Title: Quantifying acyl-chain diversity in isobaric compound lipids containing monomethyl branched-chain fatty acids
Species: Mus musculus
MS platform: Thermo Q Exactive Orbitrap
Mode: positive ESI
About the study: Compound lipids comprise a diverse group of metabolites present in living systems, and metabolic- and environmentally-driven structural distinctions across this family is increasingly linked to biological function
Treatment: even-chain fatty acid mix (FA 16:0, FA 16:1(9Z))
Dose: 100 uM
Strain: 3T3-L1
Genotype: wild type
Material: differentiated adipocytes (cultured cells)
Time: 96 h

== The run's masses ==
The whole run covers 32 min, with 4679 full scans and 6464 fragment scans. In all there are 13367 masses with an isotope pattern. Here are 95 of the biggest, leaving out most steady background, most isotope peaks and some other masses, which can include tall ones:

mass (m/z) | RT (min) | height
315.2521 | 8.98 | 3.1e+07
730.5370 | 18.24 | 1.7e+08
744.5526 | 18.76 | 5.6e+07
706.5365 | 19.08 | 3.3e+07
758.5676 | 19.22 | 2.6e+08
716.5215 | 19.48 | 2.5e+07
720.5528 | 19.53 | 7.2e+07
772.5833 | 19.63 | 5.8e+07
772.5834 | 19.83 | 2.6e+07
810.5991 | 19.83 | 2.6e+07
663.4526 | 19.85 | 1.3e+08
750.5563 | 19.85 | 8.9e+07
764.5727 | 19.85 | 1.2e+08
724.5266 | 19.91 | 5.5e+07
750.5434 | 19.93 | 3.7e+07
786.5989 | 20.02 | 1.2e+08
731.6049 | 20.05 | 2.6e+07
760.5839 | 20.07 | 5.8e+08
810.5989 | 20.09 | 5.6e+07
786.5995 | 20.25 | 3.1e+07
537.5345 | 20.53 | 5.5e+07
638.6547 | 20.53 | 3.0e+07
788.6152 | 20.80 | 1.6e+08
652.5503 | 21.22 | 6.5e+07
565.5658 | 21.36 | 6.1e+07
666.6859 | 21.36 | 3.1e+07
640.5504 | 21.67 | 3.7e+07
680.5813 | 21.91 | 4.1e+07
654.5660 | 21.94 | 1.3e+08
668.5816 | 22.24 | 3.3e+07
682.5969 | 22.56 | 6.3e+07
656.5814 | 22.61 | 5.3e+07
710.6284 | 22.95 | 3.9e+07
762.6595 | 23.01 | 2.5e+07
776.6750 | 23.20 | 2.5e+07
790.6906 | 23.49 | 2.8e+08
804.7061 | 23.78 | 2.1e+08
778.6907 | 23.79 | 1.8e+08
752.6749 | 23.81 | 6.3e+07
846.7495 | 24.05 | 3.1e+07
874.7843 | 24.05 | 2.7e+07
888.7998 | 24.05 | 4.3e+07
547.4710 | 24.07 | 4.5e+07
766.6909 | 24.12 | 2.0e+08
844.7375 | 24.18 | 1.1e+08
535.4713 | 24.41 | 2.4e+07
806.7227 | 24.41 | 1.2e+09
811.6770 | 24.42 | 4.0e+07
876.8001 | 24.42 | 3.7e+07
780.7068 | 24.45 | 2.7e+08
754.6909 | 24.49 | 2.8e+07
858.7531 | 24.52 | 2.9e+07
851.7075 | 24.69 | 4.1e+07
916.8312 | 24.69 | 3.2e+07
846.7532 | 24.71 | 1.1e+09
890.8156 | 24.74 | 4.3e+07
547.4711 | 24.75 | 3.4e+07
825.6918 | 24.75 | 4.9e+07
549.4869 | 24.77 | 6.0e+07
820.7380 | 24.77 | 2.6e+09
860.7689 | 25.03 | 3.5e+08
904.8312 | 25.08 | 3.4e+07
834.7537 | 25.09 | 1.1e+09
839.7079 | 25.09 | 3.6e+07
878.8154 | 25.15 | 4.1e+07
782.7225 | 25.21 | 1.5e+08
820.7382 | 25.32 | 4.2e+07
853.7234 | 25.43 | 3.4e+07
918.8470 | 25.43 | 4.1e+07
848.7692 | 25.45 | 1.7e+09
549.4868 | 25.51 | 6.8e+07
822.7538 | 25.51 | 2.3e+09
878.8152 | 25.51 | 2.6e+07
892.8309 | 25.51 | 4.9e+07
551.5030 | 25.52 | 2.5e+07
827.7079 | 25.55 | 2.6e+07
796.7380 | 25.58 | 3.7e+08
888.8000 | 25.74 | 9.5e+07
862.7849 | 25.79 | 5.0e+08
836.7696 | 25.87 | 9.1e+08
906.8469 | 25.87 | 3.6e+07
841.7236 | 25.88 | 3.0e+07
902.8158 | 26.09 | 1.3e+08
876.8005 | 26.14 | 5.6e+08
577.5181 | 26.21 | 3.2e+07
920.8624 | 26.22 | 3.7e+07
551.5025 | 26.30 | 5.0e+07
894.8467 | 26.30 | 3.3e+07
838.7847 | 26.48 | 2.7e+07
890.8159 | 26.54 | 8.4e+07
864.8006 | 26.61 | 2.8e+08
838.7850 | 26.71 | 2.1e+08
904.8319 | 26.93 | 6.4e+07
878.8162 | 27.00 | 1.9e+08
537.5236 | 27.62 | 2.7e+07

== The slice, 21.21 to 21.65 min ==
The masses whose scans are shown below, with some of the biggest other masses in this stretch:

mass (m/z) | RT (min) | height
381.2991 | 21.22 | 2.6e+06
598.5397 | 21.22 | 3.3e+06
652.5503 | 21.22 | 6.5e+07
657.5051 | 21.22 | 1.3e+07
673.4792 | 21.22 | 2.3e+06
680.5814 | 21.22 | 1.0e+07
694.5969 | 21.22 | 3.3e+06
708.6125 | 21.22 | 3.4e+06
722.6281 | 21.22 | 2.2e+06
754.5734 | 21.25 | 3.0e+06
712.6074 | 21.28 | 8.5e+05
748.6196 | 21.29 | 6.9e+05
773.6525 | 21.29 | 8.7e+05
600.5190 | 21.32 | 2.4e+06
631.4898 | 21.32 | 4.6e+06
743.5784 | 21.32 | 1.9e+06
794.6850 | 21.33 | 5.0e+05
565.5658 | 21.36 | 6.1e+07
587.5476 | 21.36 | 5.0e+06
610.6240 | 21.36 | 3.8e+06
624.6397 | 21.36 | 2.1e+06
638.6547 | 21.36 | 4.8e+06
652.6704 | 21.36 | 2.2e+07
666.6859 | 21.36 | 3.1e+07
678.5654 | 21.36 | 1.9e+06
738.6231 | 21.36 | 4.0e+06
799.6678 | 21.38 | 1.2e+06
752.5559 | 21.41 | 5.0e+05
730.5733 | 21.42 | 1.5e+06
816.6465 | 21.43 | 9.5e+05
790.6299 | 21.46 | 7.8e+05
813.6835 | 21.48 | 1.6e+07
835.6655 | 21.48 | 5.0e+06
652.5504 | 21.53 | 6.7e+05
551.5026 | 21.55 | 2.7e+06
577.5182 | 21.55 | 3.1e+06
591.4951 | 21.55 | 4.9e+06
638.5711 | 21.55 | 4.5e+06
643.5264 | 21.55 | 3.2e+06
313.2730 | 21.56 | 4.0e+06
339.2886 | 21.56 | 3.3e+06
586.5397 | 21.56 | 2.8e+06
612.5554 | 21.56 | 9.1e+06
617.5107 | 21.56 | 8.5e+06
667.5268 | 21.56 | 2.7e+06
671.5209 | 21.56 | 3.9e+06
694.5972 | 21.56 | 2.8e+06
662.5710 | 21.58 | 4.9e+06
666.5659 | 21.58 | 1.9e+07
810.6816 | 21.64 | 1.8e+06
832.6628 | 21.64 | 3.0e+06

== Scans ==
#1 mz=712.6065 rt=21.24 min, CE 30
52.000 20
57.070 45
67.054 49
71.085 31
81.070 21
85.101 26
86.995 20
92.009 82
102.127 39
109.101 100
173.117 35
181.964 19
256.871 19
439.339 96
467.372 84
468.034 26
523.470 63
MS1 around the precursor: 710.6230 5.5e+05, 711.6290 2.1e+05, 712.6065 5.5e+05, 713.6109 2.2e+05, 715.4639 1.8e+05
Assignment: Ion formula C42H82NO7+; adduct and structure open. Likely class: Glycerolipids.

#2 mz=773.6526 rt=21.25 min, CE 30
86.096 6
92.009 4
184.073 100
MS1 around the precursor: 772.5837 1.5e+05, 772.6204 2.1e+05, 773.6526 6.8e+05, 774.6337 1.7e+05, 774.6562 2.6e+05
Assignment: Level 3: SM 39:1;O2 | C44H89N2O6P | [M+H]+.

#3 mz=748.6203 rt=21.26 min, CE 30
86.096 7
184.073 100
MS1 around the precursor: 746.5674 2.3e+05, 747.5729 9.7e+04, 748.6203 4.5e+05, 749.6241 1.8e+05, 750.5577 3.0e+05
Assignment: Level 3: PC O-34:0 | C42H86NO7P | [M+H]+.

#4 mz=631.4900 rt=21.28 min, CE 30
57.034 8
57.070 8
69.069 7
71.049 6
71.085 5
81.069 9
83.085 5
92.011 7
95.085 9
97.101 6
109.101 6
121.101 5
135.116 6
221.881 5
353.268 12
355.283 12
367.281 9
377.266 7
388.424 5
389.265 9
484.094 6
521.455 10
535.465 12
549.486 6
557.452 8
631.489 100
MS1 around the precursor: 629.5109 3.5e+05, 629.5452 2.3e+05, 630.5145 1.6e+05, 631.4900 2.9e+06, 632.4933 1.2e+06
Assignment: Best ion formula, uncertain: C37H68NaO6+.

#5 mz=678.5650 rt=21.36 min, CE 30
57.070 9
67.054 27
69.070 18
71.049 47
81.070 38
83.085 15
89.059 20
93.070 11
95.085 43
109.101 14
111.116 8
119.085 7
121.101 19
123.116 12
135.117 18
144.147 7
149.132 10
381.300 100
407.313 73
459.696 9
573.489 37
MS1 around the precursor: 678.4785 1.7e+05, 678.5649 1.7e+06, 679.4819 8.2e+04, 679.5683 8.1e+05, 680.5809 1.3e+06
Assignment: Ion formula C41H76NO6+; adduct and structure open. Likely class: Glycerolipids.

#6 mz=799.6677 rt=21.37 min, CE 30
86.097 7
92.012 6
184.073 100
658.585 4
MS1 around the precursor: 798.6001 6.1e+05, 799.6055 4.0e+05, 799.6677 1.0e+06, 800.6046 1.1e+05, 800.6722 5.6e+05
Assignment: Level 3: SM 41:2;O2 | C46H91N2O6P | [M+H]+.

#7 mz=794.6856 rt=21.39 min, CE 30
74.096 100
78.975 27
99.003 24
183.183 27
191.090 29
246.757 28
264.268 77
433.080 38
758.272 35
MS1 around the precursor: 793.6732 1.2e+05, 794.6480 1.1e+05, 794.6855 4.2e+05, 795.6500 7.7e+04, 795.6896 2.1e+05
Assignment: Likely the lipid HexCer 42:1;O2 (C48H93NO8, [M+H-H2O]+).

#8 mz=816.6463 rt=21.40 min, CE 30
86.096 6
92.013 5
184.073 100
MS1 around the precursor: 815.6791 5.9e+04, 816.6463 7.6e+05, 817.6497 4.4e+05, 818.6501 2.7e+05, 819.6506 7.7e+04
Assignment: Fragments are those of a phosphatidylcholine. Mass fits PC 38:1, C46H90NO8P, as [M+H]+.

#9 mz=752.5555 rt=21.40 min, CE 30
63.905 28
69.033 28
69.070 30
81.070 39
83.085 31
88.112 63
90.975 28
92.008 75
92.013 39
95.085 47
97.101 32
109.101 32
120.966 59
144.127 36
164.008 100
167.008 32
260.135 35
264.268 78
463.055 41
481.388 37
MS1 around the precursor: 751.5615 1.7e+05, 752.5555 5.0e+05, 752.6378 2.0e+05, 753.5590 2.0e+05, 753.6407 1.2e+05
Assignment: Likely the lipid PE O-36:2 (C41H80NO7P, [M+Na]+).

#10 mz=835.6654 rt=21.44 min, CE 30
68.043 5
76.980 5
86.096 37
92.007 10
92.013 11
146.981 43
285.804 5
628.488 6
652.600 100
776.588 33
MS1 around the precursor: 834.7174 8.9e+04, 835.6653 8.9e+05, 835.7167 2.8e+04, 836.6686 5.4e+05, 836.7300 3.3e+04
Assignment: [M+Na]+ of SM 42:2;O2, C47H93N2O6P.

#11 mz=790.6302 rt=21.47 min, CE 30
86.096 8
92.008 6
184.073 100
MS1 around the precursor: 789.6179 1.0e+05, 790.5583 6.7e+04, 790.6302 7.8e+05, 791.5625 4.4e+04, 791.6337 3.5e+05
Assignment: Fragments are those of a phosphatidylcholine. Mass fits PC 36:0, C44H88NO8P, as [M+H]+.

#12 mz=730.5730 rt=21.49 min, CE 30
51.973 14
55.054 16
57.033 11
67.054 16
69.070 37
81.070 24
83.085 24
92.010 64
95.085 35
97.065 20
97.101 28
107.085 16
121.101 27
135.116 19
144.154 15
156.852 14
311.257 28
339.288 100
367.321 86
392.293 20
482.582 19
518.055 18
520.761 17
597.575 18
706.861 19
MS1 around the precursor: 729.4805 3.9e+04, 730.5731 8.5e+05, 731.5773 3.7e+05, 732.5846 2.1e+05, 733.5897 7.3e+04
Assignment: Appears at about the same time as scan 9, and together they fit one molecule, C41H80NO7P, as [M+Na]+ there and [M+H]+ here. That would make the ion C41H81NO7P+.

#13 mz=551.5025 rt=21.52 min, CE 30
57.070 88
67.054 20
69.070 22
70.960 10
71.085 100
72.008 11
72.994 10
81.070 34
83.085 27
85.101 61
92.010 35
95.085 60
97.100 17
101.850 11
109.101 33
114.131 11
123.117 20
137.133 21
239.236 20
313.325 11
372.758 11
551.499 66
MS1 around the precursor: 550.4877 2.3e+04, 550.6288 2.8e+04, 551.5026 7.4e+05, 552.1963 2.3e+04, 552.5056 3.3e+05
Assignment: Best ion formula, uncertain: C35H67O4+.

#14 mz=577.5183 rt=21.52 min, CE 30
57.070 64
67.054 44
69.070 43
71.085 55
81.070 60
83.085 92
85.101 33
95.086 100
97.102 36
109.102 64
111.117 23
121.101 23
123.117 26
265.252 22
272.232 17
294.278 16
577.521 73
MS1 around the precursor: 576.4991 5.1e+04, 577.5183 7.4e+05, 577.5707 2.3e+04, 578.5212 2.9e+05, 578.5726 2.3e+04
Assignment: Ion formula C37H69O4+; adduct and structure open. Likely class: Glycerolipids.

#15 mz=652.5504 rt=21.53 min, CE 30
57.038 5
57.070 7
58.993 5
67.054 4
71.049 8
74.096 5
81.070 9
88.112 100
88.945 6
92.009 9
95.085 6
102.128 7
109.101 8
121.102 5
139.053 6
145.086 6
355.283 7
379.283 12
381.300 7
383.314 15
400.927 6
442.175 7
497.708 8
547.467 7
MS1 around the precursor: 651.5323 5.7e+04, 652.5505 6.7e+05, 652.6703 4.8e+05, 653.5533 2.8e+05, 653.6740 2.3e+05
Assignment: Ion formula C39H74NO6+; adduct and structure open. Likely class: Glycerolipids.

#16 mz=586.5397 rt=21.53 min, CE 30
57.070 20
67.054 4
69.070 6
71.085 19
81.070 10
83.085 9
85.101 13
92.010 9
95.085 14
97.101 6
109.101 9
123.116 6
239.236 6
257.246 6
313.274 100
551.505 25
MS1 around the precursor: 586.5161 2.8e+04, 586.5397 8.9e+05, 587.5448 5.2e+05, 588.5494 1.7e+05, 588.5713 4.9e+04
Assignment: [M+NH4]+ of DG 16:0_16:0, C35H68O5 (rule-based lipid annotation).

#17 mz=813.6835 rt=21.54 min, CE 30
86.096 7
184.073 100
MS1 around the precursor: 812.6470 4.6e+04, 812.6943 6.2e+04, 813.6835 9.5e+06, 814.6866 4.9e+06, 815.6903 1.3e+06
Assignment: Appears at about the same time as scan 10, and together they fit one molecule, C47H93N2O6P, as [M+Na]+ there and [M+H]+ here. [M+H]+ of SM 42:2;O2, C47H93N2O6P.

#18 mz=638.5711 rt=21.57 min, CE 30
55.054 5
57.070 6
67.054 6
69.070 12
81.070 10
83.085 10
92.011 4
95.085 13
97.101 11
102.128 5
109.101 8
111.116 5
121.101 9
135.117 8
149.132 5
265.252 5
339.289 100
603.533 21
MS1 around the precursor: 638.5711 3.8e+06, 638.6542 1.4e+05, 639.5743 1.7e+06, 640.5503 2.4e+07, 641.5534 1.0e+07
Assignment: Lipid: DG 18:1_18:1 (C39H72O5, [M+NH4]+).

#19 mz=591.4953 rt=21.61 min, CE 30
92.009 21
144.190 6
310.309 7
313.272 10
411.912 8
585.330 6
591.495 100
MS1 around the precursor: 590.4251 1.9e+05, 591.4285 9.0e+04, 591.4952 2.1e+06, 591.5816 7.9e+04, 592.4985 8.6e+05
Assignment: Appears at about the same time as scan 16, and together they fit one molecule, C35H68O5, as [M+NH4]+ there and [M+Na]+ here. That would make the ion C35H68NaO5+.

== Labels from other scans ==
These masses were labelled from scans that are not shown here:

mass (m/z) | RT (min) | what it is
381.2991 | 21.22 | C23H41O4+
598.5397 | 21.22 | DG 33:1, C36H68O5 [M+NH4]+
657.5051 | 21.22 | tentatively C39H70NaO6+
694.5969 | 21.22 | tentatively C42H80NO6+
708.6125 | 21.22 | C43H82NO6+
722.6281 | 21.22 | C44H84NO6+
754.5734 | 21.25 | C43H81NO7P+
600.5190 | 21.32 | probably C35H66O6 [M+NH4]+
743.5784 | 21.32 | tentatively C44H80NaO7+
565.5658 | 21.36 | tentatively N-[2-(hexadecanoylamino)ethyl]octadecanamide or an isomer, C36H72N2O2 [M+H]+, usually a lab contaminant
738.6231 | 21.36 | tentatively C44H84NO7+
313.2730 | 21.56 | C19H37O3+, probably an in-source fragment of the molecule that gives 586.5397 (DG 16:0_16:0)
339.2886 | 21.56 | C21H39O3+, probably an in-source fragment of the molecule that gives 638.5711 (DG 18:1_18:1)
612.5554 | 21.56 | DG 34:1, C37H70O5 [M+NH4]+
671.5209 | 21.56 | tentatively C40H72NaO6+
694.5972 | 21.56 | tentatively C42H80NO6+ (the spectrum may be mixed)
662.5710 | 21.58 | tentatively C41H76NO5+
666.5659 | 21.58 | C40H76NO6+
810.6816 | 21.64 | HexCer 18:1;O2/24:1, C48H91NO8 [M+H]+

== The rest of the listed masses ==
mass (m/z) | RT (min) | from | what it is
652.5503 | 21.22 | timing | probably [M+NH4]+ of the molecule that gives 657.5051 (tentatively C39H70O6)
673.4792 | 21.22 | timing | probably [M+K]+ of the molecule that gives 657.5051 (tentatively C39H70O6)
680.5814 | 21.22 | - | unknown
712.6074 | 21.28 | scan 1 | C42H82NO7+
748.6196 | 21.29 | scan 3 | PC O-34:0, C42H86NO7P [M+H]+
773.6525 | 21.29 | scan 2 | SM 39:1;O2, C44H89N2O6P [M+H]+
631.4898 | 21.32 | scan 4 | tentatively C37H68NaO6+
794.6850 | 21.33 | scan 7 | likely HexCer 42:1;O2, C48H93NO8 [M+H-H2O]+
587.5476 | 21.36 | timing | probably [M+Na]+ of the molecule that gives 565.5658 (tentatively N-[2-(hexadecanoylamino)ethyl]octadecanamide or an isomer), usually a lab contaminant
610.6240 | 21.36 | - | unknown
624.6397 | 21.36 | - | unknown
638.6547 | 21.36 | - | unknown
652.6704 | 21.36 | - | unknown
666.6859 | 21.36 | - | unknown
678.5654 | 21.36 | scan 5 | C41H76NO6+
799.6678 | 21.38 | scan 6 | SM 41:2;O2, C46H91N2O6P [M+H]+
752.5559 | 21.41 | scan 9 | likely PE O-36:2, C41H80NO7P [M+Na]+
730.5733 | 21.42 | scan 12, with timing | probably [M+H]+ of the molecule that gives 752.5559 (likely PE O-36:2)
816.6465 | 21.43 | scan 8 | PC 38:1, C46H90NO8P [M+H]+
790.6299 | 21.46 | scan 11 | PC 36:0, C44H88NO8P [M+H]+
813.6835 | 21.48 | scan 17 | SM 42:2;O2, C47H93N2O6P [M+H]+
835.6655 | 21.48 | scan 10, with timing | probably [M+Na]+ of the molecule that gives 813.6835 (SM 42:2;O2)
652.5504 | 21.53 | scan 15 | C39H74NO6+
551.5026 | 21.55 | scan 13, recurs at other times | tentatively C35H67O4+ (perhaps background, or a peak's tail)
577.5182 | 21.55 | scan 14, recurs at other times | C37H69O4+ (perhaps background, or a peak's tail)
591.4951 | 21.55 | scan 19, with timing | probably [M+Na]+ of the molecule that gives 586.5397 (DG 16:0_16:0)
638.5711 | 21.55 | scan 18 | DG 18:1_18:1, C39H72O5 [M+NH4]+
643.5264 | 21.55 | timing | probably [M+Na]+ of the molecule that gives 638.5711 (DG 18:1_18:1)
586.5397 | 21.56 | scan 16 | DG 16:0_16:0, C35H68O5 [M+NH4]+
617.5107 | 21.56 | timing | probably [M+Na]+ of the molecule that gives 612.5554 (DG 34:1)
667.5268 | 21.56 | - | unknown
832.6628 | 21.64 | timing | probably [M+Na]+ of the molecule that gives 810.6816 (HexCer 18:1;O2/24:1)

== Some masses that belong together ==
- At 21.22 min, 3 masses probably come from one molecule, C39H70O6: 657.5051 [M+Na]+, 652.5503 [M+NH4]+ and 673.4792 [M+K]+.
- At 21.36 min, 2 masses probably come from one molecule, tentatively N-[2-(hexadecanoylamino)ethyl]octadecanamide or an isomer (C36H72N2O2), usually a lab contaminant: 565.5658 [M+H]+ and 587.5476 [M+Na]+.
- At 21.41 min, 2 masses probably come from one molecule, likely PE O-36:2 (C41H80NO7P): 752.5559 [M+Na]+ and 730.5733 [M+H]+.
- At 21.48 min, 2 masses probably come from one molecule, SM 42:2;O2 (C47H93N2O6P): 813.6835 [M+H]+ and 835.6655 [M+Na]+.
- At 21.55 min, 3 masses probably come from one molecule, DG 18:1_18:1 (C39H72O5): 638.5711 [M+NH4]+, 643.5264 [M+Na]+ and 339.2886 fragment.
- At 21.56 min, 3 masses probably come from one molecule, DG 16:0_16:0 (C35H68O5): 586.5397 [M+NH4]+, 591.4951 [M+Na]+ and 313.2730 fragment.
- At 21.56 min, 2 masses probably come from one molecule, DG 34:1 (C37H70O5): 612.5554 [M+NH4]+ and 617.5107 [M+Na]+.
- At 21.64 min, 2 masses probably come from one molecule, HexCer 18:1;O2/24:1 (C48H91NO8): 810.6816 [M+H]+ and 832.6628 [M+Na]+.